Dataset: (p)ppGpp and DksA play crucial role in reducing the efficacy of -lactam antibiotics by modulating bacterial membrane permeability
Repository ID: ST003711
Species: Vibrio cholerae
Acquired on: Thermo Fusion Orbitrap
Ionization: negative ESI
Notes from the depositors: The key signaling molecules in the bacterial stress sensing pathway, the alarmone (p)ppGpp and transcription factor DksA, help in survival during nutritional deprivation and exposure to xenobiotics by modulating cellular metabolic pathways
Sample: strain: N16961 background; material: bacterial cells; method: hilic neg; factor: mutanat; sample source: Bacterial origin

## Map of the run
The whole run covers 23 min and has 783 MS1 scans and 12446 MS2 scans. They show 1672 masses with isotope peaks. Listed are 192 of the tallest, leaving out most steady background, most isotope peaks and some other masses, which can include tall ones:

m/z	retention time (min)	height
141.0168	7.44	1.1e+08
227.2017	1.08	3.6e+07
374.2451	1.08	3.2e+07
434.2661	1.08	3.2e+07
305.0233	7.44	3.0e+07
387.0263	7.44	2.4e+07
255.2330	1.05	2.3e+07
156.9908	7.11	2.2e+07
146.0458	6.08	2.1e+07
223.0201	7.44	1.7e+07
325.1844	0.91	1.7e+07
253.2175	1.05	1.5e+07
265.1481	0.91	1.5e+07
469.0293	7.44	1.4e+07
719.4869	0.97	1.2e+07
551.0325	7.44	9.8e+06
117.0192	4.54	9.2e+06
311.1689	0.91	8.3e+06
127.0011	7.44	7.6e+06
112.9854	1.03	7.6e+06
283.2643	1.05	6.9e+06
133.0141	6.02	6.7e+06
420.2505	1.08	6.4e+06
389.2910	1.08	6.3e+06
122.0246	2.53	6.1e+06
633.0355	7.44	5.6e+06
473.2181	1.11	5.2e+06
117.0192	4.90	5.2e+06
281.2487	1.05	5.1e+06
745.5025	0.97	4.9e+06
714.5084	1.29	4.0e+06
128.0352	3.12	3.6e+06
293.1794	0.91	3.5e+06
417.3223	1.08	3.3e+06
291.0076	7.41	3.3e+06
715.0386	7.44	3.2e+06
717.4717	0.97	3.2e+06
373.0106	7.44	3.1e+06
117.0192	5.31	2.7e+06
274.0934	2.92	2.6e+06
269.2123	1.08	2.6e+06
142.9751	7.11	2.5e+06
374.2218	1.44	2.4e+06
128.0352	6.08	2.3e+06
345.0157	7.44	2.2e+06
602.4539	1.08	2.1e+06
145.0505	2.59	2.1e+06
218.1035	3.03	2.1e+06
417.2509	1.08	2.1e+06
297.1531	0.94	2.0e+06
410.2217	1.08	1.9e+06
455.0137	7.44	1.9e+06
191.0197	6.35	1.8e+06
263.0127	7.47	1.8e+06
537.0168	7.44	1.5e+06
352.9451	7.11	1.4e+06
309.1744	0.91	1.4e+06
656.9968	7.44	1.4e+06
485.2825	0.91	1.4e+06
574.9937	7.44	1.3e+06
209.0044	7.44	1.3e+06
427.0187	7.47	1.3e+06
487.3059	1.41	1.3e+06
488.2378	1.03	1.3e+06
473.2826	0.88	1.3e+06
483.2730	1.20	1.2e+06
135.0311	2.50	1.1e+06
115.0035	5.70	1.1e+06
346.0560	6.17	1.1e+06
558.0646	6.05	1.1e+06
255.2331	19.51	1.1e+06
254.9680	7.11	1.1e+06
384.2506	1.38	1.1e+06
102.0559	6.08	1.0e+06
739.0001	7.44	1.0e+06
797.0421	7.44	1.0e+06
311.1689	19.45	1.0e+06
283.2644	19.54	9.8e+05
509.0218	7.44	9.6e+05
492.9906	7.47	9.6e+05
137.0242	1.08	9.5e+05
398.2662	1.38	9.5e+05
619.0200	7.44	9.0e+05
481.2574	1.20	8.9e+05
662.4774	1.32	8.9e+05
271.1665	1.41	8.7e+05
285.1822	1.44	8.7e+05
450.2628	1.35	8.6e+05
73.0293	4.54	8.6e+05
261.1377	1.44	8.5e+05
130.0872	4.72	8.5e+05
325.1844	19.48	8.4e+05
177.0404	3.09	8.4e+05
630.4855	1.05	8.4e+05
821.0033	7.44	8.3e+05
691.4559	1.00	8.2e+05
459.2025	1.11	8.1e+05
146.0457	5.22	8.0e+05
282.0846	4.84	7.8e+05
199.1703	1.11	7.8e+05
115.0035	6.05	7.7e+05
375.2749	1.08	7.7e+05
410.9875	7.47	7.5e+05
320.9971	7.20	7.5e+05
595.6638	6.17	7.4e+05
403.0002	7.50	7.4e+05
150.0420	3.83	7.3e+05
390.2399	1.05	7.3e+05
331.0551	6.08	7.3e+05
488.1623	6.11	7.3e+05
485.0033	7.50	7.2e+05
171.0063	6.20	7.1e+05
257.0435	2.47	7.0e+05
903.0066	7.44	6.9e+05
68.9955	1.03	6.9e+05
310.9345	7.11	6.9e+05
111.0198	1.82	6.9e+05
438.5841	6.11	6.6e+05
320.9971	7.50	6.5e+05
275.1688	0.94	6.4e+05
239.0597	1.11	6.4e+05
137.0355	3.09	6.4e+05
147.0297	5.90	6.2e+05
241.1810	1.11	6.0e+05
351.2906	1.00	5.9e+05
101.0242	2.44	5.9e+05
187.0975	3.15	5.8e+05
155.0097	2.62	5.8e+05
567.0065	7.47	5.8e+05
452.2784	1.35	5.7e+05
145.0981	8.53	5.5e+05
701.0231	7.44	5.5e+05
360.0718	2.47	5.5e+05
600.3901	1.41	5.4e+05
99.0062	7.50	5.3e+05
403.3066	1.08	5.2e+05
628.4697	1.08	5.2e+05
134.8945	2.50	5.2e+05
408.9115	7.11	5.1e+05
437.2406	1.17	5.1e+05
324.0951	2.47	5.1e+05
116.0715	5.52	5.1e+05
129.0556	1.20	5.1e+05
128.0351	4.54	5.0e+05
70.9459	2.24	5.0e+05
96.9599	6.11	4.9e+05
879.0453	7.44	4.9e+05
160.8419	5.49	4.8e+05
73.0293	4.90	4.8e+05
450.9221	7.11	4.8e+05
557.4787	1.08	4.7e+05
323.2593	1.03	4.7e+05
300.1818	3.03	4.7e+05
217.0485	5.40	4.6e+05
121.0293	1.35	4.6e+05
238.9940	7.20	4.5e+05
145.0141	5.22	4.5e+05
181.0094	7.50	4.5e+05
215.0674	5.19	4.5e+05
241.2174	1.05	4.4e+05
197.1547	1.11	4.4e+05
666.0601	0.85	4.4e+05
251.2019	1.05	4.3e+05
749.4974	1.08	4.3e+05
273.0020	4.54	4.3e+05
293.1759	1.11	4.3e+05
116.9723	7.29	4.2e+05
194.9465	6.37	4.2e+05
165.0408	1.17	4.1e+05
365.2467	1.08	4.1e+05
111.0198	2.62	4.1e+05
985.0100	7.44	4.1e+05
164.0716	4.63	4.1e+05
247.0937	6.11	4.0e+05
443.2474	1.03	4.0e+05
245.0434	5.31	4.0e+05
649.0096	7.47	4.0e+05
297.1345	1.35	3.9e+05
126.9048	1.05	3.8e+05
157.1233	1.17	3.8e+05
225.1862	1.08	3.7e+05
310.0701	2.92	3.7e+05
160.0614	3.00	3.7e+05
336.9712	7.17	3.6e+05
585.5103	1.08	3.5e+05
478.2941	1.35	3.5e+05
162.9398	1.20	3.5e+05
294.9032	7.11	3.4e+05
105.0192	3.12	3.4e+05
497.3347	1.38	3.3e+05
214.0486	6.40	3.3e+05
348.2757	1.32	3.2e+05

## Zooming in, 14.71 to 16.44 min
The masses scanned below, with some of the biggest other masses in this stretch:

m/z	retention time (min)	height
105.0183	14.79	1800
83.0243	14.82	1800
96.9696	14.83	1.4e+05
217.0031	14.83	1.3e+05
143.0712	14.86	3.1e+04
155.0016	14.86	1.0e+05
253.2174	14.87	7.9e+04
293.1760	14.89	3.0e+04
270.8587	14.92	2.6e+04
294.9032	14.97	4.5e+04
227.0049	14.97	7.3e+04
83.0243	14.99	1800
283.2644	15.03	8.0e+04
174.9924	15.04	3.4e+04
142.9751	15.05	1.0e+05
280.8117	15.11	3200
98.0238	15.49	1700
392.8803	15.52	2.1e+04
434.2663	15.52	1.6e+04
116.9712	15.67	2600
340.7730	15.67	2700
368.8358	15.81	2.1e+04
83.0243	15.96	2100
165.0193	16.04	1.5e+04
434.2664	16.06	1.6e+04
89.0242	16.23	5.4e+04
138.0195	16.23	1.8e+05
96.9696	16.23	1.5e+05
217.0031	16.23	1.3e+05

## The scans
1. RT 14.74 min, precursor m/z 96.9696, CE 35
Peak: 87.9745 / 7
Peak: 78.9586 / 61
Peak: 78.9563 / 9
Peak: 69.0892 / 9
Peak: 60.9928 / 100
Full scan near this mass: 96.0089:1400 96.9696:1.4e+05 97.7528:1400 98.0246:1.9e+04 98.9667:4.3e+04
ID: Tentative composition CH2ClO3-. A better scan would help confirm this. Estimated probability 0.90.
Fragment ions: 60.9928 = CHO3- | 78.9586 = CClO2-

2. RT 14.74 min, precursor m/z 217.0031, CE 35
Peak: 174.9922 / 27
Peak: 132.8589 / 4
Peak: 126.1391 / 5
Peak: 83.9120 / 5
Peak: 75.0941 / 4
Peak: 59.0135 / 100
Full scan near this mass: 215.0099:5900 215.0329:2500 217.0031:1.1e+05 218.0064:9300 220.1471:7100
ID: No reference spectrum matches. Tentative formulas, best first: C4H11O6P2-, score 0.15. Neutral losses: C2H2O to 174.9922.

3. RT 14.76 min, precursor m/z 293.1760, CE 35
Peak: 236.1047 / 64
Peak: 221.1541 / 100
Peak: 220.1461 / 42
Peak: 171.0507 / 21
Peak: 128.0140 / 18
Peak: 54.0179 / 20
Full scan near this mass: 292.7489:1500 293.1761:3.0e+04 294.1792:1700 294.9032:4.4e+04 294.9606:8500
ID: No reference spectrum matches. Tentative formulas, best first: C17H25O4-, score 0.74.

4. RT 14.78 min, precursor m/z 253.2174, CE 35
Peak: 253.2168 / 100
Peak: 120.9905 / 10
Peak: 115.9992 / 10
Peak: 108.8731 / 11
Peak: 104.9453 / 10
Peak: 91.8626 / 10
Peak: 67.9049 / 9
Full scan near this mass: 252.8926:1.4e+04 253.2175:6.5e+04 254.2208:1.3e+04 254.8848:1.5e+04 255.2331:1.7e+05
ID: Tentative composition C16H29O2-.

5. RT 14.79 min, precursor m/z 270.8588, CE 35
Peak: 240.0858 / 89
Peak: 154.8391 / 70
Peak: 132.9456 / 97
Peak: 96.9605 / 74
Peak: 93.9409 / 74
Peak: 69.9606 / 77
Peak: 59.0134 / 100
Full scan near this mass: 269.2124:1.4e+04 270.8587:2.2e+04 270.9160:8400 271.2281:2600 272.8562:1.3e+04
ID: Reads as inorganic or metal-containing ion. Estimated probability 0.65.

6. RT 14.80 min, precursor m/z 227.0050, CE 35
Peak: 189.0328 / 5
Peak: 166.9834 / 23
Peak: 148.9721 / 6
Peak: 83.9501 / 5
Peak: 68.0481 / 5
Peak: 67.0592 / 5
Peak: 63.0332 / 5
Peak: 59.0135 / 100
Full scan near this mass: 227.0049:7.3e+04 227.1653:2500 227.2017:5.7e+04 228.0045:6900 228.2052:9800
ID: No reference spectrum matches. Tentative formulas, best first: C6H11O5S2-, score 0.43. Neutral losses: C2H4O2 to 166.9834.

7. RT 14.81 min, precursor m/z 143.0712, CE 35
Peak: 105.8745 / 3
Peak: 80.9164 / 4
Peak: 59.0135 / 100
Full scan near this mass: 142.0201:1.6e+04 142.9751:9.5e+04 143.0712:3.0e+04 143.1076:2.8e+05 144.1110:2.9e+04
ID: C7H11O3-; most likely C7H12O3 as [M-H]-. No structure assigned. Estimated probability 0.89. The spectrum may be mixed.
Fragment ions: 59.0135 = C2H3O2-

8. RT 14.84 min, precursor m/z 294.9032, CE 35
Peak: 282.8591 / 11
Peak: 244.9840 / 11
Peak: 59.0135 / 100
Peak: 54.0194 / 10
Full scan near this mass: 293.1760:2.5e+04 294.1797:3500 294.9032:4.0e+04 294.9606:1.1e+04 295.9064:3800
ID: Reads as salt cluster ion (C4H6O8ClK2-). A better scan would help confirm this. Estimated probability 0.95.

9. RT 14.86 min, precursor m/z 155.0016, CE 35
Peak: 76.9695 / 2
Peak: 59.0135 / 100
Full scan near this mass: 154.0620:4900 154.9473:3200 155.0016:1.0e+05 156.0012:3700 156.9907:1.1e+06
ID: Tentative composition C3H7O5S-. This spectrum alone may not be enough to confirm it. Estimated probability 0.79.
Fragment ions: 59.0135 = C2H3O2-
Candidates for C3H8O5S [M-H]-, with the chance of each: LLQ, O=S(=O)(O)CC(O)CO, p=0.45 | 2,2-dihydroxypropane-1-sulfonic acid, CC(O)(O)CS(=O)(=O)O, p=0.03 | something else, p=0.52

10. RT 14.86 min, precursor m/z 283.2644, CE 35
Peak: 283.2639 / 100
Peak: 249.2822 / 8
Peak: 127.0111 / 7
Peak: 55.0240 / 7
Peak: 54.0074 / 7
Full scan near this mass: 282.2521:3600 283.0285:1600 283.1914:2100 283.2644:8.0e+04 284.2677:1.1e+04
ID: Composition C18H35O2-; not identified further. A better scan would help confirm this.

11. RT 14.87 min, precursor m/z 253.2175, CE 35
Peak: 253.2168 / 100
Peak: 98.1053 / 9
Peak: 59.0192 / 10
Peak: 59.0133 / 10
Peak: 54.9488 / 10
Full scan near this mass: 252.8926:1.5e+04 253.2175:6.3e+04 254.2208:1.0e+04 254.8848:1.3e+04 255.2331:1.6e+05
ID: Tentative composition C16H29O2-. A better scan would help confirm this.

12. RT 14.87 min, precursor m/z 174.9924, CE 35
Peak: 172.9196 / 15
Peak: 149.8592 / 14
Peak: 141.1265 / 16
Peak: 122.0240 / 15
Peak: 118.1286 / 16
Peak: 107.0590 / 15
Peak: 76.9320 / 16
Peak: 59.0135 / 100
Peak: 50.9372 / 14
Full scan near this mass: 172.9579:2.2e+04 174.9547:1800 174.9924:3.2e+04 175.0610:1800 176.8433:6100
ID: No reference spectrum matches. No confident formula.

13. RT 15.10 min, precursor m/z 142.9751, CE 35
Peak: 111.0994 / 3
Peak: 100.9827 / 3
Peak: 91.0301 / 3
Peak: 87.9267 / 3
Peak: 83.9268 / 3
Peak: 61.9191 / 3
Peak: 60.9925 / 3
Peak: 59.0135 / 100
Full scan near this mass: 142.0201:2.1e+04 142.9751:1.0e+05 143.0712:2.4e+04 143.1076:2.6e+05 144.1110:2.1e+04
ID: Tentative composition C2H4ClO5-. Another ion of the same compound would help confirm this. Estimated probability 0.64. The spectrum may be mixed.

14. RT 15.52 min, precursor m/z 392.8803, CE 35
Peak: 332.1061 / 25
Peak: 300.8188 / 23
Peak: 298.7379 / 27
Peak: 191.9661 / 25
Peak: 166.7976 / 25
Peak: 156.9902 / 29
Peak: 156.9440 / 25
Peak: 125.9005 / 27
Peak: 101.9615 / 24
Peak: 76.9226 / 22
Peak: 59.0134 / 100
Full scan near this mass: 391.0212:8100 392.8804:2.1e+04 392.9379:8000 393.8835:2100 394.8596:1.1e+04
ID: Reads as inorganic or metal-containing ion. Estimated probability 0.65.

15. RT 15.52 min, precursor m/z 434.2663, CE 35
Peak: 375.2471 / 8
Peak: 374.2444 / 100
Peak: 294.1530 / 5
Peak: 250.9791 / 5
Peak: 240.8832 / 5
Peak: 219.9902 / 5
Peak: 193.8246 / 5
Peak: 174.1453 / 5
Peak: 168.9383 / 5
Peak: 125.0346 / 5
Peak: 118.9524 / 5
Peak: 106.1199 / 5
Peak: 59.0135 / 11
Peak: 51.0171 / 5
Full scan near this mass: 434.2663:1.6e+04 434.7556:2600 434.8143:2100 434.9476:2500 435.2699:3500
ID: Tentative composition C23H36N3O5-. A better scan would help confirm this. Estimated probability 0.69.
Fragment ions: 59.0135 = C2H3O2- | 125.0346 = C5H5N2O2- | 374.2444 = C21H32N3O3-

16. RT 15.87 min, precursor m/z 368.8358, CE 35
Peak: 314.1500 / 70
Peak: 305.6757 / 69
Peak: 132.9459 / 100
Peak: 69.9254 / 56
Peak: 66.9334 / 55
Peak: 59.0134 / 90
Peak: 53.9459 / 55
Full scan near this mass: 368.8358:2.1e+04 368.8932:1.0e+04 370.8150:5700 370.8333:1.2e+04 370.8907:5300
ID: Reads as inorganic or metal-containing ion. Estimated probability 0.65.

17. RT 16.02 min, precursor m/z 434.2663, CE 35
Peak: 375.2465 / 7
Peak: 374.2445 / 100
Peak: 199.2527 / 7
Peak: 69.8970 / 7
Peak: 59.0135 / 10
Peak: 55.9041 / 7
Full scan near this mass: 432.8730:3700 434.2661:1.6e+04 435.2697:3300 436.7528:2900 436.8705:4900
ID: C23H36N3O5-; most likely C21H33N3O3 as [M+CH3COO]-. No structure assigned. Estimated probability 0.78. Class: Benzene and substituted derivatives.
Fragment ions: 59.0135 = C2H3O2- | 374.2445 = C21H32N3O3-
Candidates for C21H33N3O3 [M+CH3COO]-, with the chance of each: CC(C)(C)C(=O)Nc1cc(NC(=O)C(C)(C)C)cc(NC(=O)C(C)(C)C)c1, p=0.41 | N-[3,5-bis(3-methylbutanoylamino)phenyl]-3-methylbutanamide, CC(C)CC(=O)Nc1cc(NC(=O)CC(C)C)cc(NC(=O)CC(C)C)c1, p=0.04 | something else, p=0.55

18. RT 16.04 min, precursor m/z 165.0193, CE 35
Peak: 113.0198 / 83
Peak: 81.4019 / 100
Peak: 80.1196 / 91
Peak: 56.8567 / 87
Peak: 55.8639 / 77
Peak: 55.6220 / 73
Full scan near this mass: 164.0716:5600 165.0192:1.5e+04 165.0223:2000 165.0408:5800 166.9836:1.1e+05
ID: Tentative composition C8H5O4-. A better scan would help confirm this. Some main peaks are unassigned, so the spectrum may be mixed.

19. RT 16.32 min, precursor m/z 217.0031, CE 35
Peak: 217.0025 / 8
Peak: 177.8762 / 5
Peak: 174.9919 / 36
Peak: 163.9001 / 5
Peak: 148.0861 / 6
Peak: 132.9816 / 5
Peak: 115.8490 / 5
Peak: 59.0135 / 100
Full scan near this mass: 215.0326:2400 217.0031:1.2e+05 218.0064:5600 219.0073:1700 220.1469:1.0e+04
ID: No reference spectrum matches. No confident formula. Neutral losses: C2H2O to 174.9919.

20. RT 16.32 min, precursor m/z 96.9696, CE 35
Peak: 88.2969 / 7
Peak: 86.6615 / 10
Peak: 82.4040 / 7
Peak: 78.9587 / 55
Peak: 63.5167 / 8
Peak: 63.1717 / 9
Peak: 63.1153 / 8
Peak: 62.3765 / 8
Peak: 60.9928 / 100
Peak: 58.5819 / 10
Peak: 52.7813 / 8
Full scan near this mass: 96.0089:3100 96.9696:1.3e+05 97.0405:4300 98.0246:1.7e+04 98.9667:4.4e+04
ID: Composition CH2ClO3-; not identified further. A better scan would help confirm this. Estimated probability 0.90.
Fragment ions: 60.9928 = CHO3- | 78.9587 = CClO2-

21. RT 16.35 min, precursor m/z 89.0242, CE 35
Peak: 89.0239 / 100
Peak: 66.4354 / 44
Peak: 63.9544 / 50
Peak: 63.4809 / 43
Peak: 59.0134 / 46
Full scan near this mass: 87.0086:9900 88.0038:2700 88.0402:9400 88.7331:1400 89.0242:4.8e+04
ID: Composition C3H5O3-; not identified further. May be an in-source fragment.

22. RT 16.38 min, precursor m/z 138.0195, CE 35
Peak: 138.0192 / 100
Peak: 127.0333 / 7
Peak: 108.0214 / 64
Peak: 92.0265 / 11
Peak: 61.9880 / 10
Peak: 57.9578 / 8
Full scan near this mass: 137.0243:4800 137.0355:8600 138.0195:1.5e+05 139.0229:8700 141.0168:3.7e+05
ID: Composition C6H4NO3-; not identified further.

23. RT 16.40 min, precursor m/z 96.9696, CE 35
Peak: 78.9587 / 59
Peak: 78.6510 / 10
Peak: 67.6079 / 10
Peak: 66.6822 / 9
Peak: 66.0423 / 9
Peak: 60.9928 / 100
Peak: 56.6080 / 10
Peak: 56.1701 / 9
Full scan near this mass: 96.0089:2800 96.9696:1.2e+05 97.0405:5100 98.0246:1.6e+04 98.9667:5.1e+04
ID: Tentative composition CH2ClO3-. A better scan would help confirm this. Estimated probability 0.88.
Fragment ions: 60.9928 = CHO3- | 78.9587 = CClO2-

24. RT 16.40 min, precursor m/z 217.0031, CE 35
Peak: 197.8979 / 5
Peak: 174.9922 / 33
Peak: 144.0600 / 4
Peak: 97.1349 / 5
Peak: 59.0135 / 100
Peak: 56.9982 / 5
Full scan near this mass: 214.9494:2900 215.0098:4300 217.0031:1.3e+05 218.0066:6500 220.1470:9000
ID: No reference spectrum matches. Tentative formulas, best first: C4H11O6P2-, score 0.34. Neutral losses: C2H2O to 174.9922.

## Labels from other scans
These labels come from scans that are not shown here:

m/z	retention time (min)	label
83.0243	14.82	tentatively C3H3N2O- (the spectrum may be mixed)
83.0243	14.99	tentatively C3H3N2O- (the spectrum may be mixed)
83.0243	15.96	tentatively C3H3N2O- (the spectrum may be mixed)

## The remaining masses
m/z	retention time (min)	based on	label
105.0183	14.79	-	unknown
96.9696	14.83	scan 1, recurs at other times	tentatively CH2ClO3- (perhaps background, or a peak's tail)
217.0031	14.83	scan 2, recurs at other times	unknown (perhaps background, or a peak's tail)
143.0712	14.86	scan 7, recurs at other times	probably C7H12O3 [M-H]- (the spectrum may be mixed) (perhaps background, or a peak's tail)
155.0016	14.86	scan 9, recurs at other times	tentatively C3H7O5S- (perhaps background, or a peak's tail)
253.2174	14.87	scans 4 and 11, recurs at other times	tentatively C16H29O2- (perhaps background, or a peak's tail)
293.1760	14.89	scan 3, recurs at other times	unknown (perhaps background, or a peak's tail)
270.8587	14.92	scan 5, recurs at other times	probably an inorganic or metal-containing ion (perhaps background, or a peak's tail)
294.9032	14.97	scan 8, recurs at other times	probably a salt cluster ion (perhaps background, or a peak's tail)
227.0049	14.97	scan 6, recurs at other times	unknown (perhaps background, or a peak's tail)
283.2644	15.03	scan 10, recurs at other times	probably C18H35O2- (perhaps background, or a peak's tail)
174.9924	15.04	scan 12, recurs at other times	unknown (perhaps background, or a peak's tail)
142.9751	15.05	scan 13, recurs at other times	tentatively C2H4ClO5- (the spectrum may be mixed) (perhaps background, or a peak's tail)
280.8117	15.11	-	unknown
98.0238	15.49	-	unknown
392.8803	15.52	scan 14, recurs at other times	probably an inorganic or metal-containing ion (perhaps background, or a peak's tail)
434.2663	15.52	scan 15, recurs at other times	tentatively C23H36N3O5- (perhaps background, or a peak's tail)
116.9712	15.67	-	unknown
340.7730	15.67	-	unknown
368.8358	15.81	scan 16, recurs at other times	probably an inorganic or metal-containing ion (perhaps background, or a peak's tail)
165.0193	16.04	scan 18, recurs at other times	tentatively C8H5O4- (the spectrum may be mixed) (perhaps background, or a peak's tail)
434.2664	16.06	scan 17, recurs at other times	probably C21H33N3O3 [M+CH3COO]- (perhaps background, or a peak's tail)
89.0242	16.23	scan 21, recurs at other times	probably C3H5O3- (perhaps background, or a peak's tail)
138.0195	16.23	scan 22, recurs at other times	probably C6H4NO3- (perhaps background, or a peak's tail)
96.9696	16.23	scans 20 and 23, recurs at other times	probably CH2ClO3- (perhaps background, or a peak's tail)
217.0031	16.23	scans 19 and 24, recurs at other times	unknown (perhaps background, or a peak's tail)